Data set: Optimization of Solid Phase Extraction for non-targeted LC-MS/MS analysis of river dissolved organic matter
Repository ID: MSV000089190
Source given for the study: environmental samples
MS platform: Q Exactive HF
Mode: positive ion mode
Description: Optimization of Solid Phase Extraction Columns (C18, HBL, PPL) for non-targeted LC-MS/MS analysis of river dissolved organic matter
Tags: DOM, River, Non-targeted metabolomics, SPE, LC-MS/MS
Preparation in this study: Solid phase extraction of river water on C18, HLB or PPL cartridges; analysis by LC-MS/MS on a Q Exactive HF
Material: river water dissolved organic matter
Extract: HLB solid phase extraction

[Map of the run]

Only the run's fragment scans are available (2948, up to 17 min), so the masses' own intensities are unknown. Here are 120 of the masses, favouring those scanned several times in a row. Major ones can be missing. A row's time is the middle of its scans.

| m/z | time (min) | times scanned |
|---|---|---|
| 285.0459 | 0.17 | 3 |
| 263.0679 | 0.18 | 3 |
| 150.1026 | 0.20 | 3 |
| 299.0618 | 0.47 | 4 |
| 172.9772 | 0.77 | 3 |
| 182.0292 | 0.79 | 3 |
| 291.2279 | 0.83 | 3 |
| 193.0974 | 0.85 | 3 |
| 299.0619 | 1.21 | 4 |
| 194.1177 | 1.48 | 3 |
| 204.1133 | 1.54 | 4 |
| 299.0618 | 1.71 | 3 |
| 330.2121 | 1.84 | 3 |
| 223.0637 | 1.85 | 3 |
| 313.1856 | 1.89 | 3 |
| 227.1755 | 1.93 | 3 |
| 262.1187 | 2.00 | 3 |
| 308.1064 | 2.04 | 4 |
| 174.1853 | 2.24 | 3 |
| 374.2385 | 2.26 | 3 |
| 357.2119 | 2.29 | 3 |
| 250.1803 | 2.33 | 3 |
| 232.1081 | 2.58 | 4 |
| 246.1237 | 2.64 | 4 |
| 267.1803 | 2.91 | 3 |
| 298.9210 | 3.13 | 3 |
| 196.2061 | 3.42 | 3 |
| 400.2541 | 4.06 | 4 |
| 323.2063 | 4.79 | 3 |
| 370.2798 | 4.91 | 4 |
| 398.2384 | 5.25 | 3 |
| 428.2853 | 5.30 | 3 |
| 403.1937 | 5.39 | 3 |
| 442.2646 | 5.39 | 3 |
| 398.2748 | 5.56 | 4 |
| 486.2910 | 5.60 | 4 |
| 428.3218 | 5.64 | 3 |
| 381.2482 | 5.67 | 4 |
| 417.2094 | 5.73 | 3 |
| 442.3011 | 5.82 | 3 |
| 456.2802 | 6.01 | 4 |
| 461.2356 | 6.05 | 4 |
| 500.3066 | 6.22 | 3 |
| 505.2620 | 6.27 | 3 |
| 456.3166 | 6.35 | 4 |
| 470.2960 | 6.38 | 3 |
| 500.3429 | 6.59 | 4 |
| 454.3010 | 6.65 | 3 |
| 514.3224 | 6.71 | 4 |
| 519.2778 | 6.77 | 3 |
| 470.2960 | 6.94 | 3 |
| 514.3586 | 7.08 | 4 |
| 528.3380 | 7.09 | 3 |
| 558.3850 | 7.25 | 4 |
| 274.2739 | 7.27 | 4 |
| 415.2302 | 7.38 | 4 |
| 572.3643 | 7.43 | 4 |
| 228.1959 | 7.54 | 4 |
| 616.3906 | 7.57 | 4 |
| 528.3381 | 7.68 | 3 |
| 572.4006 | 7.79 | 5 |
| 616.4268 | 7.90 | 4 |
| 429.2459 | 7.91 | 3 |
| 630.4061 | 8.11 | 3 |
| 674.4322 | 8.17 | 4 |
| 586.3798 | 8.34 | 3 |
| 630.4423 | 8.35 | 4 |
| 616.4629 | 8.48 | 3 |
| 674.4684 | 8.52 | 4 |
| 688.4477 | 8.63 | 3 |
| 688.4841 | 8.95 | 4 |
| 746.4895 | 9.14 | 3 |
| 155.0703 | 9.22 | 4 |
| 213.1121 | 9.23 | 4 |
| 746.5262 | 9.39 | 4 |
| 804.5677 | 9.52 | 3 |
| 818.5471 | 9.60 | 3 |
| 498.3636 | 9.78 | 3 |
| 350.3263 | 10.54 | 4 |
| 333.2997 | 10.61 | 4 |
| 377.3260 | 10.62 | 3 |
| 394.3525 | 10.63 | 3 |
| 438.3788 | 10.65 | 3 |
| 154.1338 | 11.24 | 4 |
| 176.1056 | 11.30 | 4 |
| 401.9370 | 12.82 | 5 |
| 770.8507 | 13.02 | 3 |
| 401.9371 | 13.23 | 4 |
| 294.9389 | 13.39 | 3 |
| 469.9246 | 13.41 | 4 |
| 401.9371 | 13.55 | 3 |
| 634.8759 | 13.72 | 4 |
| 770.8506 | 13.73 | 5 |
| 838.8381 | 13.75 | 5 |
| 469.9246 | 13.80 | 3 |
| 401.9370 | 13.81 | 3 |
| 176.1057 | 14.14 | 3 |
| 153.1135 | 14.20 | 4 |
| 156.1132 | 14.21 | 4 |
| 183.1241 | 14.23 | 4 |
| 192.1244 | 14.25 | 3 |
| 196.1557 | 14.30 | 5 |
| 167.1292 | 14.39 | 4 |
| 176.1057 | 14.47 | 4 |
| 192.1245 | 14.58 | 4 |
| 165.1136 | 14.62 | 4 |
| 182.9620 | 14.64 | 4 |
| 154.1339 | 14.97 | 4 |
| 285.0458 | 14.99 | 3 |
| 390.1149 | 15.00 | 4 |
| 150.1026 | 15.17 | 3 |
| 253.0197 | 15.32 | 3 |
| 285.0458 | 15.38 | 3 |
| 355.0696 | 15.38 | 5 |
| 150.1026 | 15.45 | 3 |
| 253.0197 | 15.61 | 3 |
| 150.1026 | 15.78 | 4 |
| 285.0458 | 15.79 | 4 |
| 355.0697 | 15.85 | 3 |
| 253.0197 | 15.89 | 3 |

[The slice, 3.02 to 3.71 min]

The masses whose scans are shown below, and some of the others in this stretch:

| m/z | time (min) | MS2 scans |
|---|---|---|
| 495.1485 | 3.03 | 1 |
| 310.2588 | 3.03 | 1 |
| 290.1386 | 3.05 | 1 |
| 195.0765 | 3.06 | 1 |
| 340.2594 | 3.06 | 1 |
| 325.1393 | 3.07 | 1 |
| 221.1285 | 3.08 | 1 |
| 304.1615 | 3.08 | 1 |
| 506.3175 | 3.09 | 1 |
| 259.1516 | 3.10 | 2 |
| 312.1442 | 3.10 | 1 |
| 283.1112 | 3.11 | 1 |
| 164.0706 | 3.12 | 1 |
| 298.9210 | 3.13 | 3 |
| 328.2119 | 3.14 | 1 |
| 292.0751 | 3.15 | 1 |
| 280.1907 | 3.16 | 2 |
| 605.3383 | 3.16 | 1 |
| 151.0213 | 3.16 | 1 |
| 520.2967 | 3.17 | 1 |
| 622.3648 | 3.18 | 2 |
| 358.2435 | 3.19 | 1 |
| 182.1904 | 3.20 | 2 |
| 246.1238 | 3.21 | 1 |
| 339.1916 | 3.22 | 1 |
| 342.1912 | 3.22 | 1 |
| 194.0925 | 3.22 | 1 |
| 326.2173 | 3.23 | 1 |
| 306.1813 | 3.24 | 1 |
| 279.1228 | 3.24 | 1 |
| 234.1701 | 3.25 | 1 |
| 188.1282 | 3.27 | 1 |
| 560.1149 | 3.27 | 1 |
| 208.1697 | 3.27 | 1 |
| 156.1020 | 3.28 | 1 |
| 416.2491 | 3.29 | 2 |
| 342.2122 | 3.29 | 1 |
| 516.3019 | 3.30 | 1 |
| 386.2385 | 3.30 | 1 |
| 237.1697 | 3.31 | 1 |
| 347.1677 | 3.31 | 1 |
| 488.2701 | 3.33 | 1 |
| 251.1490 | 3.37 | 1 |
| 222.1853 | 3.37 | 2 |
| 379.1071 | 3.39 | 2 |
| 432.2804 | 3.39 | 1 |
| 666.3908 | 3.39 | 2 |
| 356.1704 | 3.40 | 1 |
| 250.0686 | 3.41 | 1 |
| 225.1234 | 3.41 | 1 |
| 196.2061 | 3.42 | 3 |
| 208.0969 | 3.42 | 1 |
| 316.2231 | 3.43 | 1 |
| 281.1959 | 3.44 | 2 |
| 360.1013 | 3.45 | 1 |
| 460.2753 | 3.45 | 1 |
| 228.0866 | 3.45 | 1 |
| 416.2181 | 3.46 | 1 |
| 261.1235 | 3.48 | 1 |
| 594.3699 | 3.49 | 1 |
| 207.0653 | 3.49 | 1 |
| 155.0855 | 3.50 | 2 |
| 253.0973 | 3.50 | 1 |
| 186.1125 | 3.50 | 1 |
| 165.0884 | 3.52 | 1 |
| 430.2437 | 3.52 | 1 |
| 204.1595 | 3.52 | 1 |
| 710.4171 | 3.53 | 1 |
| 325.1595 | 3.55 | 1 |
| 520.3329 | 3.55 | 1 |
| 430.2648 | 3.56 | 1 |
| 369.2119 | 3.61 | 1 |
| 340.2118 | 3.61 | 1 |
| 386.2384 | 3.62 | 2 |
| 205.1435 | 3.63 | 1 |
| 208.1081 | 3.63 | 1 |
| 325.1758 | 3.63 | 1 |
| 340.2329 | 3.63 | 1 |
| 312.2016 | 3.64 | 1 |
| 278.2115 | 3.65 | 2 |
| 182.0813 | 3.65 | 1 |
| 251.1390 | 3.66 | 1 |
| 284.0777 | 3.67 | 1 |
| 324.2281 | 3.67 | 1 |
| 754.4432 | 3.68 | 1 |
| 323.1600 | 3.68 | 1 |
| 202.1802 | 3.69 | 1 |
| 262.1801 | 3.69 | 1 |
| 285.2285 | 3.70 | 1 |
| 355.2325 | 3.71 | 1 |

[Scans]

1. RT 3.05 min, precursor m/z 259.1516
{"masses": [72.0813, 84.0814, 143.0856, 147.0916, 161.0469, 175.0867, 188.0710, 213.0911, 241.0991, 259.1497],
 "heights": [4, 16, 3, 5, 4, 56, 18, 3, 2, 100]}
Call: Fragments with one fitting formula: 147.0916 C9H11N2+, 84.0814 C5H10N+, 72.0813 C4H10N+. Commonly read as 84.0814 (lysine or pipecolate immonium), though other structures fit. Formula: undetermined. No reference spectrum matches.

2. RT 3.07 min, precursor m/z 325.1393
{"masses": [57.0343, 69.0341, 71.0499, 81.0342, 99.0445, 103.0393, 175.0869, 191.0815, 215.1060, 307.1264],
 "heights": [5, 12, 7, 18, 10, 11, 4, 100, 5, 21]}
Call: Likely Quinoxalinedione + 2Methyl +, Cc1cc2[nH]c(=O)c(=O)n(CC(O)C(O)C(O)CO)c2cc1C (C15H20N2O6, [M+H]+). Class: Diazanaphthalenes.
Ranked candidates for C15H20N2O6 [M+H]+:
Quinoxalinedione + 2Methyl +, Cc1cc2[nH]c(=O)c(=O)n(CC(O)C(O)C(O)CO)c2cc1C 0.81
not listed 0.19
Peak assignments:
57.0343: C3H5O+
69.0341: C4H5O+
71.0499: C4H7O+
81.0342: C5H5O+
99.0445: C5H7O2+
103.0393: C4H7O3+
175.0869: C10H11N2O+
191.0815: C10H11N2O2+

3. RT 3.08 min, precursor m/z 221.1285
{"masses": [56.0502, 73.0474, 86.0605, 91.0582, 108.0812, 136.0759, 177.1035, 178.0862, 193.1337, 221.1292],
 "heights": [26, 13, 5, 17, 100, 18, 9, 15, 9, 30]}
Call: Ion C12H17N2O2+, likely [M+H]+ of C12H16N2O2; structure open.
Peak assignments:
56.0502: C3H6N+
86.0605: C4H8NO+
108.0812: C7H10N+
136.0759: C8H10NO+ loss of C4H7NO
177.1035: C10H13N2O+ loss of C2H4O
178.0862: C10H12NO2+ loss of C2H5N
193.1337: C11H17N2O+ loss of CO
221.1292: C12H17N2O2+ precursor

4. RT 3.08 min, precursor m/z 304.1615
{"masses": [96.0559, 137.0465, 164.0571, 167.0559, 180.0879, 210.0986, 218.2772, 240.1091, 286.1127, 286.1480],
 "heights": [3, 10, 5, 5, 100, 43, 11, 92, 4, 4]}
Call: Formula: undetermined. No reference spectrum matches.

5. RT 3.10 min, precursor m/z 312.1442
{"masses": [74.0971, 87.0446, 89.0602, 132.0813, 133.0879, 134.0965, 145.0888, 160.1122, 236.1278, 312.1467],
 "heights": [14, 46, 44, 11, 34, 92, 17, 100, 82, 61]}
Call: Precursor loses C6H12O6 to 132.0813. Ranked ion formulas (unconfirmed): C15H22NO6+, score 0.80. If C15H22NO6+: assigned product ions: 236.1278 C13H18NO3+, 160.1122 C11H14N+, 134.0965 C9H12N+, 132.0813 C9H10N+, 89.0602 C4H9O2+, 87.0446 C4H7O2+, 74.0971 C4H12N+. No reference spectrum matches.

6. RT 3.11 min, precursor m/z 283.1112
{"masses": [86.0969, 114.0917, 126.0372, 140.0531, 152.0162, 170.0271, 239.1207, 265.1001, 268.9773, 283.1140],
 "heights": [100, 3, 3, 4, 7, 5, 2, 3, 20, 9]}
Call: Ion C13H19N2O3S+, likely [M+H]+ of C13H18N2O3S; structure open.
Peak assignments:
86.0969: C5H12N+
140.0531: C7H10NS+
152.0162: C7H6NOS+
170.0271: C7H8NO2S+
283.1140: C13H19N2O3S+ precursor

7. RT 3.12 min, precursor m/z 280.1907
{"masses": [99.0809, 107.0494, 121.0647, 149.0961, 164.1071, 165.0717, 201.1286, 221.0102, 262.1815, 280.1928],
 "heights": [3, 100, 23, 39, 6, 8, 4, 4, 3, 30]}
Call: Ion formula C16H26NO3+; adduct and structure open.
Peak assignments:
107.0494: C7H7O+
121.0647: C8H9O+
149.0961: C10H13O+
164.1071: C10H14NO+
201.1286: C14H17O+
280.1928: C16H26NO3+ precursor

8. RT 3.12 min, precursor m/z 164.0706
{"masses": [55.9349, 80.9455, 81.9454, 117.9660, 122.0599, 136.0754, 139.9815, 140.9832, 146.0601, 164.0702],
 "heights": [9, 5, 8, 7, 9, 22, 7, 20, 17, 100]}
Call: Ion formula C9H10NO2+; adduct and structure open.

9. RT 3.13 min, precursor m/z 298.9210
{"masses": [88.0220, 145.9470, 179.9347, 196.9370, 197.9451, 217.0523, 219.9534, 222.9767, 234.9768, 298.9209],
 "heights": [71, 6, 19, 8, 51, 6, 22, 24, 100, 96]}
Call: Reads as inorganic or metal-containing ion.

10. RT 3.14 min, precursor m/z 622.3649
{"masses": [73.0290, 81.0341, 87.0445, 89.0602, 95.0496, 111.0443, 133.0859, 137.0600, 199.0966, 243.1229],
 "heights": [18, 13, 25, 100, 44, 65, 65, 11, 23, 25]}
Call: Fragments with one fitting formula: 137.0600 C8H9O2+, 133.0859 C6H13O3+, 111.0443 C6H7O2+, 95.0496 C6H7O+, 89.0602 C4H9O2+, 87.0445 C4H7O2+, 81.0341 C5H5O+, 73.0290 C3H5O2+. Commonly read as 133.0859 (polyethylene glycol unit), 89.0602 (polyethylene glycol unit), though other structures fit. Ranked ion formulas (unconfirmed): C26H56NO15+, score 0.26. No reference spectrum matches.

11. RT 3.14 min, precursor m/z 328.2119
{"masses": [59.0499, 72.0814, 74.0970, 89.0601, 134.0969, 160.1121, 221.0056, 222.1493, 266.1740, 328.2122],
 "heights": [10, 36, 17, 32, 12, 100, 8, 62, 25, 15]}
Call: Ion formula C17H30NO5+; adduct and structure open. Class: Benzene and substituted derivatives.
Peak assignments:
59.0499: C3H7O+
72.0814: C4H10N+
74.0970: C4H12N+
134.0969: C9H12N+
160.1121: C11H14N+
222.1493: C13H20NO2+
328.2122: C17H30NO5+ precursor

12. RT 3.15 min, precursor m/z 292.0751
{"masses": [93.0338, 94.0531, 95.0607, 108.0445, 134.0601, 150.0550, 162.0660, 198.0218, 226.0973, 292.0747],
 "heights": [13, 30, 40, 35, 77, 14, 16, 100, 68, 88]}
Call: Likely CC(=O)Nc1ccc(S(=O)(=O)Nc2ccccn2)cc1 (C13H13N3O3S, [M+H]+). Class: Benzene and substituted derivatives.
Ranked candidates for C13H13N3O3S [M+H]+:
CC(=O)Nc1ccc(S(=O)(=O)Nc2ccccn2)cc1 0.82
not listed 0.18
Peak assignments:
93.0338: C6H5O+
94.0531: C5H6N2+•
95.0607: C5H7N2+
108.0445: C6H6NO+
134.0601: C8H8NO+
150.0550: C8H8NO2+
162.0660: C8H8N3O+
198.0218: C8H8NO3S+ loss of C5H6N2
226.0973: C13H12N3O+ loss of H2O2S
292.0747: C13H14N3O3S+ precursor

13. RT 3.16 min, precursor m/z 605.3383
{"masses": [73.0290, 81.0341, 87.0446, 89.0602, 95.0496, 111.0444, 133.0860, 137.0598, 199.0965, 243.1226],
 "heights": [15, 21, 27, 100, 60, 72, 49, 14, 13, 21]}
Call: Ranked ion formulas (unconfirmed): C26H53O15+, score 0.89. The first would be C26H52O15 as [M+H]+. If C26H53O15+: fragments: 243.1226 C12H19O5+, 199.0965 C10H15O4+, 137.0598 C8H9O2+, 133.0860 C6H13O3+, 111.0444 C6H7O2+, 95.0496 C6H7O+, 89.0602 C4H9O2+, 87.0446 C4H7O2+, 81.0341 C5H5O+, 73.0290 C3H5O2+. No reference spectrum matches.

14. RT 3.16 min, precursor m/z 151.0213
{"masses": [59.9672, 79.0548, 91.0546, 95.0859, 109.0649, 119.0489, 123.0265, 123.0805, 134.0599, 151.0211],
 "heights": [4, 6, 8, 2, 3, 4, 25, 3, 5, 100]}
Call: Best ion formula, uncertain: C8H7OS+.
Ranked candidates for C8H8O2S [M+H-H2O]+:
2-methylsulfanylbenzoic acid, CSc1ccccc1C(=O)O 0.32
not listed 0.68
Peak assignments:
79.0548: C6H7+ loss of C2OS
91.0546: C7H7+ loss of COS
119.0489: C8H7O+ loss of S
123.0265: C7H7S+ loss of CO
151.0211: C8H7OS+ precursor

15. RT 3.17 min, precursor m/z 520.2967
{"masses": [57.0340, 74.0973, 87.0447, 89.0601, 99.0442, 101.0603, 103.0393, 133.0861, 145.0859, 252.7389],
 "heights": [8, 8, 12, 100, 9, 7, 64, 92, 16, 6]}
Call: Ion C21H46NO13+, likely [M+NH4]+ of C21H42O13; structure open.
Peak assignments:
57.0340: C3H5O+
87.0447: C4H7O2+
89.0601: C4H9O2+
99.0442: C5H7O2+
101.0603: C5H9O2+
103.0393: C4H7O3+
133.0861: C6H13O3+
145.0859: C7H13O3+

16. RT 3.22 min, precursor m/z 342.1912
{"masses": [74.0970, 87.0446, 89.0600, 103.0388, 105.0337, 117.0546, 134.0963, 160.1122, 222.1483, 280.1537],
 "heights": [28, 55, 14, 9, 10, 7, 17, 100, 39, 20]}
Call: Best ion formula, uncertain: C17H28NO6+.
Peak assignments:
74.0970: C4H12N+
87.0446: C4H7O2+
89.0600: C4H9O2+
103.0388: C4H7O3+
105.0337: C7H5O+
117.0546: C5H9O3+
134.0963: C9H12N+
160.1122: C11H14N+
222.1483: C13H20NO2+

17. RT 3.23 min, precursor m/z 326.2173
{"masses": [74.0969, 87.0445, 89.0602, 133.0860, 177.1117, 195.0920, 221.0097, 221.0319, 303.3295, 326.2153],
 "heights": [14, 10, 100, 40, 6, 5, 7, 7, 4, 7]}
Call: Ion C14H32NO7+, likely [M+NH4]+ of C14H28O7; structure open.
Ranked candidates:
21-Crown-7, C1COCCOCCOCCOCCOCCOCCO1 as [M+NH4]+ 0.45
C=COCCOCCOCCOCCOCCOCCO as [M+NH4]+ 0.12
2-methyl-1,3,6,9,12,15,18-heptaoxacycloicosane, CC1OCCOCCOCCOCCOCCOCCO1 as [M+NH4]+ 0.07
NCCOCCOCCOCCOCCOCCOCCO as [M+H]+ 0.03
not listed 0.33
Peak assignments:
87.0445: C4H7O2+
89.0602: C4H9O2+
133.0860: C6H13O3+
177.1117: C8H17O4+
326.2153: C14H32NO7+ precursor

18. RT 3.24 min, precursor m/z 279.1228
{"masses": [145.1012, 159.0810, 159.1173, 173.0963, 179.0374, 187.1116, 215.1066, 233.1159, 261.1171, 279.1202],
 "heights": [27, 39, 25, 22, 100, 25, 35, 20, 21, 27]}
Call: Ion formula C15H19O5+; adduct and structure open.
Peak assignments:
145.1012: C11H13+
159.0810: C11H11O+
159.1173: C12H15+
173.0963: C12H13O+
187.1116: C13H15O+ loss of C2H4O4
215.1066: C14H15O2+ loss of CH2O2 + H2O
279.1202: C15H19O5+ precursor

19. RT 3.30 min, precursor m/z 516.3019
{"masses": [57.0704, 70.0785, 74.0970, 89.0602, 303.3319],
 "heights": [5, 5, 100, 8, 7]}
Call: Fragments with one fitting formula: 89.0602 C4H9O2+, 74.0970 C4H12N+. Ranked ion formulas (unconfirmed): C22H46NO12+, score 0.39. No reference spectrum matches.

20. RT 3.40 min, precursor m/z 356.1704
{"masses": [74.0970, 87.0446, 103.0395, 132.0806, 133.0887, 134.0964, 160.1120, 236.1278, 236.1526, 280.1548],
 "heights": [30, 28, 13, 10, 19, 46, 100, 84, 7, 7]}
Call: Ion formula C17H26NO7+; adduct and structure open. Class: Benzene and substituted derivatives.
Peak assignments:
74.0970: C4H12N+
87.0446: C4H7O2+
103.0395: C4H7O3+
132.0806: C9H10N+
133.0887: C9H11N+•
134.0964: C9H12N+
160.1120: C11H14N+
236.1278: C13H18NO3+
280.1548: C15H22NO4+ loss of C2H4O3

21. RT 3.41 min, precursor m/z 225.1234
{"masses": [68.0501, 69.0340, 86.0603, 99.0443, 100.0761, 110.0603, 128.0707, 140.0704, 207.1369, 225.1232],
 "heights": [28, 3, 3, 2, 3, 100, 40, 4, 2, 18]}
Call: Ion C11H17N2O3+, likely [M+H]+ of C11H16N2O3; structure open.
Peak assignments:
68.0501: C4H6N+
110.0603: C6H8NO+
128.0707: C6H10NO2+ loss of C5H7NO
140.0704: C7H10NO2+ loss of C4H7NO
225.1232: C11H17N2O3+ precursor

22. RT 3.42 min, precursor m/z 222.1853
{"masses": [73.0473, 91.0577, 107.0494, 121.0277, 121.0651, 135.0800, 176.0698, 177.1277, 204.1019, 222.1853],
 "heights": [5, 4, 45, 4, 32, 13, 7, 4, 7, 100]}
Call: Best ion formula, uncertain: C14H24NO+. The call may need more than this one scan.
Peak assignments:
107.0494: C7H7O+
121.0651: C8H9O+
135.0800: C9H11O+ loss of C5H13N
177.1277: C12H17O+ loss of C2H7N
222.1853: C14H24NO+ precursor

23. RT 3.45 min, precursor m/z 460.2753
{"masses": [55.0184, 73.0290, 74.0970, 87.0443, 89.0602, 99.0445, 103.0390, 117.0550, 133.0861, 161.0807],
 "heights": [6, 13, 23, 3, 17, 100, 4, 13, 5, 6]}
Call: Ion formula C19H42NO11+; adduct and structure open.
Peak assignments:
55.0184: C3H3O+
73.0290: C3H5O2+
89.0602: C4H9O2+
99.0445: C5H7O2+
117.0550: C5H9O3+
133.0861: C6H13O3+
161.0807: C7H13O4+

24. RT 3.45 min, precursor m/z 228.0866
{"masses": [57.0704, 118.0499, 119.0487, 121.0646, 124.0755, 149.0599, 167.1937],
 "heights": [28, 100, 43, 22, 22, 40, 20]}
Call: Ion C10H14NO5+, likely [M+H]+ of C10H13NO5; structure open.
Ranked candidates for C10H13NO5 [M+H]+:
[2-hydroxy-3-(2-hydroxyphenoxy)propyl] carbamate, NC(=O)OCC(O)COc1ccccc1O 0.42
not listed 0.58
Peak assignments:
57.0704: C4H9+
118.0499: C4H8NO3+
119.0487: C8H7O+
121.0646: C8H9O+
124.0755: C7H10NO+
149.0599: C9H9O2+ loss of CH5NO3

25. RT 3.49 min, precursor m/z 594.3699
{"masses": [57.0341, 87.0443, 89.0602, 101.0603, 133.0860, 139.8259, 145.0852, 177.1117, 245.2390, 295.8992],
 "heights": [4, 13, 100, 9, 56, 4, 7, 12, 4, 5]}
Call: Ion C25H56NO14+, likely [M+NH4]+ of C25H52O14; structure open. Class: Glycerolipids.
Ranked candidates for C25H52O14 [M+NH4]+:
OCCOCCOCCOCCOCCOCCOCC(O)COCCOCCOCCOCCOCCO (in silico) 0.07
OCCOCCOCCOCCOCCOCCOCCOCCOCCOCCOCCOCC(O)CO (in silico) 0.05
COC(O)COCCOCCOCCOCCOCCOCCOCCOCCOCCOCCOCCO 0.04
OCCOCCOCCOCCOCCOCCOCCOCC(O)COCCOCCOCCOCCO (in silico) 0.03
not listed 0.81
Peak assignments:
87.0443: C4H7O2+
89.0602: C4H9O2+
101.0603: C5H9O2+
133.0860: C6H13O3+
145.0852: C7H13O3+
177.1117: C8H17O4+

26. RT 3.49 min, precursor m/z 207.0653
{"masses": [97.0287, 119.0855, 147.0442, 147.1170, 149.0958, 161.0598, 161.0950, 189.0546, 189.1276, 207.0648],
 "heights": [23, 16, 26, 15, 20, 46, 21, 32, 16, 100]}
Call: Ion formula C11H11O4+; adduct and structure open.
Peak assignments:
97.0287: C5H5O2+
119.0855: C9H11+ loss of C2O4
147.0442: C9H7O2+ loss of C2H4O2
161.0598: C10H9O2+ loss of CH2O2
189.0546: C11H9O3+ loss of H2O
207.0648: C11H11O4+ precursor

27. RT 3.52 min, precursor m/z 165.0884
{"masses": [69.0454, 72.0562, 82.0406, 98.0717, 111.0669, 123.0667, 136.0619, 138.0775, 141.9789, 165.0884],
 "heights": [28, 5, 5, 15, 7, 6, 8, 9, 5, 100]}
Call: Ion formula C6H9N6+; adduct and structure open.
Peak assignments:
69.0454: C3H5N2+ loss of C3H4N4
82.0406: C3H4N3+ loss of C3H5N3
98.0717: C4H8N3+ loss of C2HN3
111.0669: C4H7N4+ loss of C2H2N2
123.0667: C5H7N4+ loss of CH2N2
136.0619: C5H6N5+ loss of CH3N
138.0775: C5H8N5+ loss of HCN
165.0884: C6H9N6+ precursor

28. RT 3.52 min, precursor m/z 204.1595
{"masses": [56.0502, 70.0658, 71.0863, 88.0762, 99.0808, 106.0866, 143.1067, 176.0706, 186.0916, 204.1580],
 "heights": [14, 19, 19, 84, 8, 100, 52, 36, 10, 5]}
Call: Ion C10H22NO3+, likely [M+H]+ of C10H21NO3; structure open. Class: Fatty Acyls.
Ranked candidates for C10H21NO3 [M+H]+:
N,N-bis(2-hydroxyethyl)hexanamide, CCCCCC(=O)N(CCO)CCO 0.51
not listed 0.49
Peak assignments:
56.0502: C3H6N+
70.0658: C4H8N+
71.0863: C5H11+
88.0762: C4H10NO+
99.0808: C6H11O+
106.0866: C4H12NO2+ loss of C6H10O
143.1067: C8H15O2+ loss of C2H7NO
204.1580: C10H22NO3+ precursor

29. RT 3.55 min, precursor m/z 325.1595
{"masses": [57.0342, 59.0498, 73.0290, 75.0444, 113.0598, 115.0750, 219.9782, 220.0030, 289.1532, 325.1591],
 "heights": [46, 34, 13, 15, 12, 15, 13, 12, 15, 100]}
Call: Fragments with one fitting formula: 113.0598 C6H9O2+, 75.0444 C3H7O2+, 73.0290 C3H5O2+. Formula: undetermined. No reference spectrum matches.

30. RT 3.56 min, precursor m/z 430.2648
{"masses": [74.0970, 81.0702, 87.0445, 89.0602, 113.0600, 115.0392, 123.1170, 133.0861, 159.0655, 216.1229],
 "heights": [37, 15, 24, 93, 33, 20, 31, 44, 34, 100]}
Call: Ion formula C18H40NO10+; adduct and structure open. Class: Organooxygen compounds. This scan alone may not settle the call.
Peak assignments:
81.0702: C6H9+
87.0445: C4H7O2+
89.0602: C4H9O2+
113.0600: C6H9O2+
115.0392: C5H7O3+
123.1170: C9H15+
133.0861: C6H13O3+
159.0655: C7H11O4+
216.1229: C10H18NO4+

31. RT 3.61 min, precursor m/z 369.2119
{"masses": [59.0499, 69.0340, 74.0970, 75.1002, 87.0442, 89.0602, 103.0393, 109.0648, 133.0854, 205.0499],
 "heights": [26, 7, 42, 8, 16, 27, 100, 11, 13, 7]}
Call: Ion C16H33O9+, likely [M+H]+ of C16H32O9; structure open.
Ranked candidates for C16H32O9 [M+H]+:
COCCOCCOCCOCCOCCOCCOCCC(=O)O 0.31
CCOC(=O)COCCOCCOCCOCCOCCOCCO 0.06
OCCOCCOC1(COCCO)COCCOCCOCCOC1 0.04
OCCOCCOC1(CO)COCCOCCOCCOCCOC1 0.03
not listed 0.56
Peak assignments:
59.0499: C3H7O+
69.0340: C4H5O+
87.0442: C4H7O2+
89.0602: C4H9O2+
103.0393: C4H7O3+
109.0648: C7H9O+
133.0854: C6H13O3+

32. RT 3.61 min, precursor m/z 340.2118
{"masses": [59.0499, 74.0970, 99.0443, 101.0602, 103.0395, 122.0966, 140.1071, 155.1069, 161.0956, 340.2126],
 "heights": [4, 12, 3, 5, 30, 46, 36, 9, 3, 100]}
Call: Ion C18H30NO5+, likely [M+H]+ of C18H29NO5; structure open.
Peak assignments:
59.0499: C3H7O+
74.0970: C4H12N+
99.0443: C5H7O2+
101.0602: C5H9O2+
103.0395: C4H7O3+
122.0966: C8H12N+
140.1071: C8H14NO+
155.1069: C9H15O2+
161.0956: C11H13O+
340.2126: C18H30NO5+ precursor

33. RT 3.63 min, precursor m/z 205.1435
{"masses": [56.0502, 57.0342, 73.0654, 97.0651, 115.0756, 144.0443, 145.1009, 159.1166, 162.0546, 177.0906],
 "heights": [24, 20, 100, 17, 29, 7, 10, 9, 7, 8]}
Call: Ion C10H21O4+, likely [M+H]+ of C10H20O4; structure open.
Peak assignments:
57.0342: C3H5O+
73.0654: C4H9O+
97.0651: C6H9O+
115.0756: C6H11O2+ loss of C4H10O2

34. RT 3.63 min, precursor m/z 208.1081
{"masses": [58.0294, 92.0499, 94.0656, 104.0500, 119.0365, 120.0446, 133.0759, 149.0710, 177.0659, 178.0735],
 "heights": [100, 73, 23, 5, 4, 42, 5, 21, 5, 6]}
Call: Ion C10H14N3O2+, likely [M+H]+ of C10H13N3O2; structure open.
Ranked candidates for C10H13N3O2 [M+H]+:
CNC(=O)C(=O)N(NC)c1ccccc1 (in silico) 0.12
1-(methylamino)-3-(2-oxoethyl)-1-phenylurea, CNN(C(=O)NCC=O)c1ccccc1 0.03
CNN(C(=O)N(C)C=O)c1ccccc1 (in silico) 0.03
not listed 0.82
Peak assignments:
58.0294: C2H4NO+
92.0499: C6H6N+
94.0656: C6H8N+
104.0500: C7H6N+
120.0446: C7H6NO+ loss of C3H8N2O
133.0759: C8H9N2+ loss of C2H5NO2
149.0710: C8H9N2O+ loss of C2H5NO
177.0659: C9H9N2O2+ loss of CH5N

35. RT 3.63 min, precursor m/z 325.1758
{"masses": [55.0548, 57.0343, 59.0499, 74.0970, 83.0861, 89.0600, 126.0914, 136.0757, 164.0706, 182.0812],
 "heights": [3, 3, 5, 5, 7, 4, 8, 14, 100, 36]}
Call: Best ion formula, uncertain: C16H25N2O5+. The call may need more than this one scan.
Peak assignments:
59.0499: C3H7O+
74.0970: C4H12N+
83.0861: C6H11+
126.0914: C7H12NO+
136.0757: C8H10NO+
164.0706: C9H10NO2+
182.0812: C9H12NO3+

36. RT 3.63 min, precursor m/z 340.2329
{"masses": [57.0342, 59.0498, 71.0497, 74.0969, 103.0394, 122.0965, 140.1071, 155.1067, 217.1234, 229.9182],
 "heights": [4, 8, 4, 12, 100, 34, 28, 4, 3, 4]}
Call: Best ion formula, uncertain: C15H34NO7+.
Peak assignments:
57.0342: C3H5O+
59.0498: C3H7O+
103.0394: C4H7O3+
155.1067: C9H15O2+

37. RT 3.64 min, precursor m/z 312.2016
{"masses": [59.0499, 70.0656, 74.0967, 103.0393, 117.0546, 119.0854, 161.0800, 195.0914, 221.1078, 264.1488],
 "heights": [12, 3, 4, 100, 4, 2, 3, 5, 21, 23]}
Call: Ion C13H30NO7+, likely [M+NH4]+ of C13H26O7; structure open.
Peak assignments:
59.0499: C3H7O+
103.0393: C4H7O3+
117.0546: C5H9O3+

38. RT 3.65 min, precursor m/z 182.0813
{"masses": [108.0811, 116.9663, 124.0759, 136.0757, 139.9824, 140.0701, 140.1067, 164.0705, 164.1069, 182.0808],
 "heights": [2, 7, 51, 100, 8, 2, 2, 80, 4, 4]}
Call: Ion formula C9H12NO3+; adduct and structure open.
Peak assignments:
124.0759: C7H10NO+ loss of C2H2O2
136.0757: C8H10NO+ loss of CH2O2
164.0705: C9H10NO2+ loss of H2O
182.0808: C9H12NO3+ precursor

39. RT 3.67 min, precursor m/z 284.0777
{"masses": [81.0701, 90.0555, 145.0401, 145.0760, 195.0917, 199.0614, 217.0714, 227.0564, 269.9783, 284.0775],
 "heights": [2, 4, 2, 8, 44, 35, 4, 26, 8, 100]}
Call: Ion C13H10N5O3+, likely [M+H]+ of C13H9N5O3; structure open.
Peak assignments:
145.0401: C8H5N2O+
199.0614: C10H7N4O+ loss of C3H3NO2
227.0564: C11H7N4O2+ loss of C2H3NO
284.0775: C13H10N5O3+ precursor

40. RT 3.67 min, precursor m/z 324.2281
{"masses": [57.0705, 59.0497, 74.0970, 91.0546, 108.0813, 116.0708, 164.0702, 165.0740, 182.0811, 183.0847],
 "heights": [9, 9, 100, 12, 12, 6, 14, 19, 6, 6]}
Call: Best ion formula, uncertain: C17H30N3O3+.
Peak assignments:
57.0705: C4H9+
59.0497: C3H7O+
74.0970: C4H12N+
91.0546: C7H7+
108.0813: C7H10N+
116.0708: C5H10NO2+
164.0702: C9H10NO2+
182.0811: C9H12NO3+

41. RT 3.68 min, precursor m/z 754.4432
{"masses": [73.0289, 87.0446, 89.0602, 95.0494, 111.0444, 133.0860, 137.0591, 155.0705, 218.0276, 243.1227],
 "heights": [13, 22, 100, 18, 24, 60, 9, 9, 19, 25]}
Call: Ion C32H68NO18+, likely [2M+NH4]+ of C16H32O9; structure open. Another ion of the same compound would help confirm this.
Peak assignments:
73.0289: C3H5O2+
87.0446: C4H7O2+
89.0602: C4H9O2+
95.0494: C6H7O+
111.0444: C6H7O2+
133.0860: C6H13O3+
137.0591: C8H9O2+
155.0705: C8H11O3+
243.1227: C12H19O5+

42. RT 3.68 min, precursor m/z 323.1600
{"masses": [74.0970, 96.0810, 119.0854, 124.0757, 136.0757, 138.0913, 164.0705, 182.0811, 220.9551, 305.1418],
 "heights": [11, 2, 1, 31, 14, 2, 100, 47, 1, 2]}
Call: Best ion formula, uncertain: C16H23N2O5+.
Peak assignments:
74.0970: C4H12N+
124.0757: C7H10NO+
136.0757: C8H10NO+
164.0705: C9H10NO2+
182.0811: C9H12NO3+

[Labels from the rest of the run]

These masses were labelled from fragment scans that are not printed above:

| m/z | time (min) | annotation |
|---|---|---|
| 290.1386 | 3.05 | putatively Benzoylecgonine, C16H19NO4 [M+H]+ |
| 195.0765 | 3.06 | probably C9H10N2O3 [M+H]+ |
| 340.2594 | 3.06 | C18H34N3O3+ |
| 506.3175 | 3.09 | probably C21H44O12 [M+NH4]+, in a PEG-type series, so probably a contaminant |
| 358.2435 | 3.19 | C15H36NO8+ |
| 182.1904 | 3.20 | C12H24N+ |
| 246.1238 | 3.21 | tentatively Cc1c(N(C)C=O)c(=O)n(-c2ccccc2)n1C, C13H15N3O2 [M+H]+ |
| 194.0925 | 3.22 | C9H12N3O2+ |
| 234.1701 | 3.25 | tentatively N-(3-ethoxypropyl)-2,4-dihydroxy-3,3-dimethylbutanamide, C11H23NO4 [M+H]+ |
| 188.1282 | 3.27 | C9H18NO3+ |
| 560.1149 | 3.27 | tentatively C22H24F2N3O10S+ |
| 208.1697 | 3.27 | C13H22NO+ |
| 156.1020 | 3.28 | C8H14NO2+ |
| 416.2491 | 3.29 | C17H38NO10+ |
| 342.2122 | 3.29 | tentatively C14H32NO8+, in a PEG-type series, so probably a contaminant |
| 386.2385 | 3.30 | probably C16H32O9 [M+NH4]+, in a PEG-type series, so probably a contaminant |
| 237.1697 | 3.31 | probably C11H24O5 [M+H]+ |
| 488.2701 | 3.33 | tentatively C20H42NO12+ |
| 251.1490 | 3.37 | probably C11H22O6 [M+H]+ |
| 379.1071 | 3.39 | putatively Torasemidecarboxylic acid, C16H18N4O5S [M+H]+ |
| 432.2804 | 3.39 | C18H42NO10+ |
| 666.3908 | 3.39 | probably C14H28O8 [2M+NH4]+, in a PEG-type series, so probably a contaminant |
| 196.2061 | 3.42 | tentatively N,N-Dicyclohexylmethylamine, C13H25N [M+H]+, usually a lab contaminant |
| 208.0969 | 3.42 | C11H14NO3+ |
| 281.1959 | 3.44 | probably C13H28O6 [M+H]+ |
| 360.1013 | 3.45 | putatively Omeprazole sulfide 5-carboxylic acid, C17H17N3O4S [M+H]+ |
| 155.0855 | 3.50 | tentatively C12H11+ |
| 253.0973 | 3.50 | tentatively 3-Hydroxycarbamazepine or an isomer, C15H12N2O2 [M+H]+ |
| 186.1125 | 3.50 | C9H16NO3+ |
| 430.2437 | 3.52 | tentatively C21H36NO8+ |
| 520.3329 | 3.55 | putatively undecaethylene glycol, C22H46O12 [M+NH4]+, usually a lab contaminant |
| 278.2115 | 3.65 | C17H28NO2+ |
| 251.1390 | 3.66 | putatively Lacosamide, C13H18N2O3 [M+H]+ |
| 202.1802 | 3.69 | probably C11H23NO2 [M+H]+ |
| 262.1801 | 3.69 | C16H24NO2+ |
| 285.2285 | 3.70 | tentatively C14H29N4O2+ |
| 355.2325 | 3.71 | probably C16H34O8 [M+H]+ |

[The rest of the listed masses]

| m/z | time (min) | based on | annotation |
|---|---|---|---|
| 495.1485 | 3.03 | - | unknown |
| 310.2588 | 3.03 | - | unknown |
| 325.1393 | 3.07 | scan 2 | likely Quinoxalinedione + 2Methyl +, C15H20N2O6 [M+H]+ |
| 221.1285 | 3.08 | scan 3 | probably C12H16N2O2 [M+H]+ |
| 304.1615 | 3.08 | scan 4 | unknown |
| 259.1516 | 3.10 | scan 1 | unknown |
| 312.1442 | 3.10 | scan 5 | unknown |
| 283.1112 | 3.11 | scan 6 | probably C13H18N2O3S [M+H]+ |
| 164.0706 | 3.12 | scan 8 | probably C9H10NO2+ |
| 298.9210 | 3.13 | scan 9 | probably an inorganic or metal-containing ion |
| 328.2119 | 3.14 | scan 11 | C17H30NO5+ |
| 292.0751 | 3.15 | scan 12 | likely CC(=O)Nc1ccc(S(=O)(=O)Nc2ccccn2)cc1, C13H13N3O3S [M+H]+ |
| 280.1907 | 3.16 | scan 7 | C16H26NO3+ |
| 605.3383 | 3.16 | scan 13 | unknown |
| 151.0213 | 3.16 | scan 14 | tentatively C8H7OS+ |
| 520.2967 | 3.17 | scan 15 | probably C21H42O13 [M+NH4]+ |
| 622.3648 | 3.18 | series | probably a PEG-type polymer or detergent, one of a series with steps of C2H4O |
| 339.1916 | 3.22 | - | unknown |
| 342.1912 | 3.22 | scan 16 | tentatively C17H28NO6+ |
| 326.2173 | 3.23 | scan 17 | probably C14H28O7 [M+NH4]+ |
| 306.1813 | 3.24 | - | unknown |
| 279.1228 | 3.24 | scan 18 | C15H19O5+ |
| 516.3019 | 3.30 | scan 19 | unknown |
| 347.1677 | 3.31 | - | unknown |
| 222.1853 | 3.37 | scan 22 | tentatively C14H24NO+ |
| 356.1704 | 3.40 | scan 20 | C17H26NO7+ |
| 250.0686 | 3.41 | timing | probably [M+Na]+ of the molecule that gives 228.0866 (C10H13NO5) |
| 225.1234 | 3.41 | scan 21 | probably C11H16N2O3 [M+H]+ |
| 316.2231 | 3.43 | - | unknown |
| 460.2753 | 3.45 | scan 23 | C19H42NO11+ |
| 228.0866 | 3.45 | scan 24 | probably C10H13NO5 [M+H]+ |
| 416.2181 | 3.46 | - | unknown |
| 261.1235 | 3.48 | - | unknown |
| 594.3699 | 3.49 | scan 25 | probably C25H52O14 [M+NH4]+, in a PEG-type series, so probably a contaminant |
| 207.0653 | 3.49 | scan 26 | C11H11O4+ |
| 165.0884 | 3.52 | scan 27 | C6H9N6+ |
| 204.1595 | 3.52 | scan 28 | probably C10H21NO3 [M+H]+ |
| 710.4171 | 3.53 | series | probably a PEG-type polymer or detergent, one of a series with steps of C2H4O |
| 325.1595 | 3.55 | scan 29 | unknown |
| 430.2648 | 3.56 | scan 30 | probably C18H40NO10+, in a PEG-type series, so probably a contaminant |
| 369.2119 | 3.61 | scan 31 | probably C16H32O9 [M+H]+ |
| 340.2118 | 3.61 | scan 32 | probably C18H29NO5 [M+H]+ |
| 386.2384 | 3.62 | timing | probably [M+NH4]+ of the molecule that gives 369.2119 (C16H32O9) |
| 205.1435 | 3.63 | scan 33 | probably C10H20O4 [M+H]+ |
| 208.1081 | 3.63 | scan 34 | probably C10H13N3O2 [M+H]+ |
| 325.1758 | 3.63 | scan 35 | tentatively C16H25N2O5+ |
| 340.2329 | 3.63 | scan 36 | tentatively C15H34NO7+ |
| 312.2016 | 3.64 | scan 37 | probably C13H26O7 [M+NH4]+ |
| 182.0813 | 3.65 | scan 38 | C9H12NO3+ |
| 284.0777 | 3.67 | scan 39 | probably C13H9N5O3 [M+H]+ |
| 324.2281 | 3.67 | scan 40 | tentatively C17H30N3O3+ |
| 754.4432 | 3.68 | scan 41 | probably C16H32O9 [2M+NH4]+, in a PEG-type series, so probably a contaminant |
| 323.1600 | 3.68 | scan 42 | tentatively C16H23N2O5+ |

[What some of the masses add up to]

- At 3.45 min, 2 masses probably come from one molecule, C10H13NO5: 228.0866 [M+H]+ and 250.0686 [M+Na]+.
- At 3.61 min, 2 masses probably come from one molecule, C16H32O9: 369.2119 [M+H]+ and 386.2384 [M+NH4]+.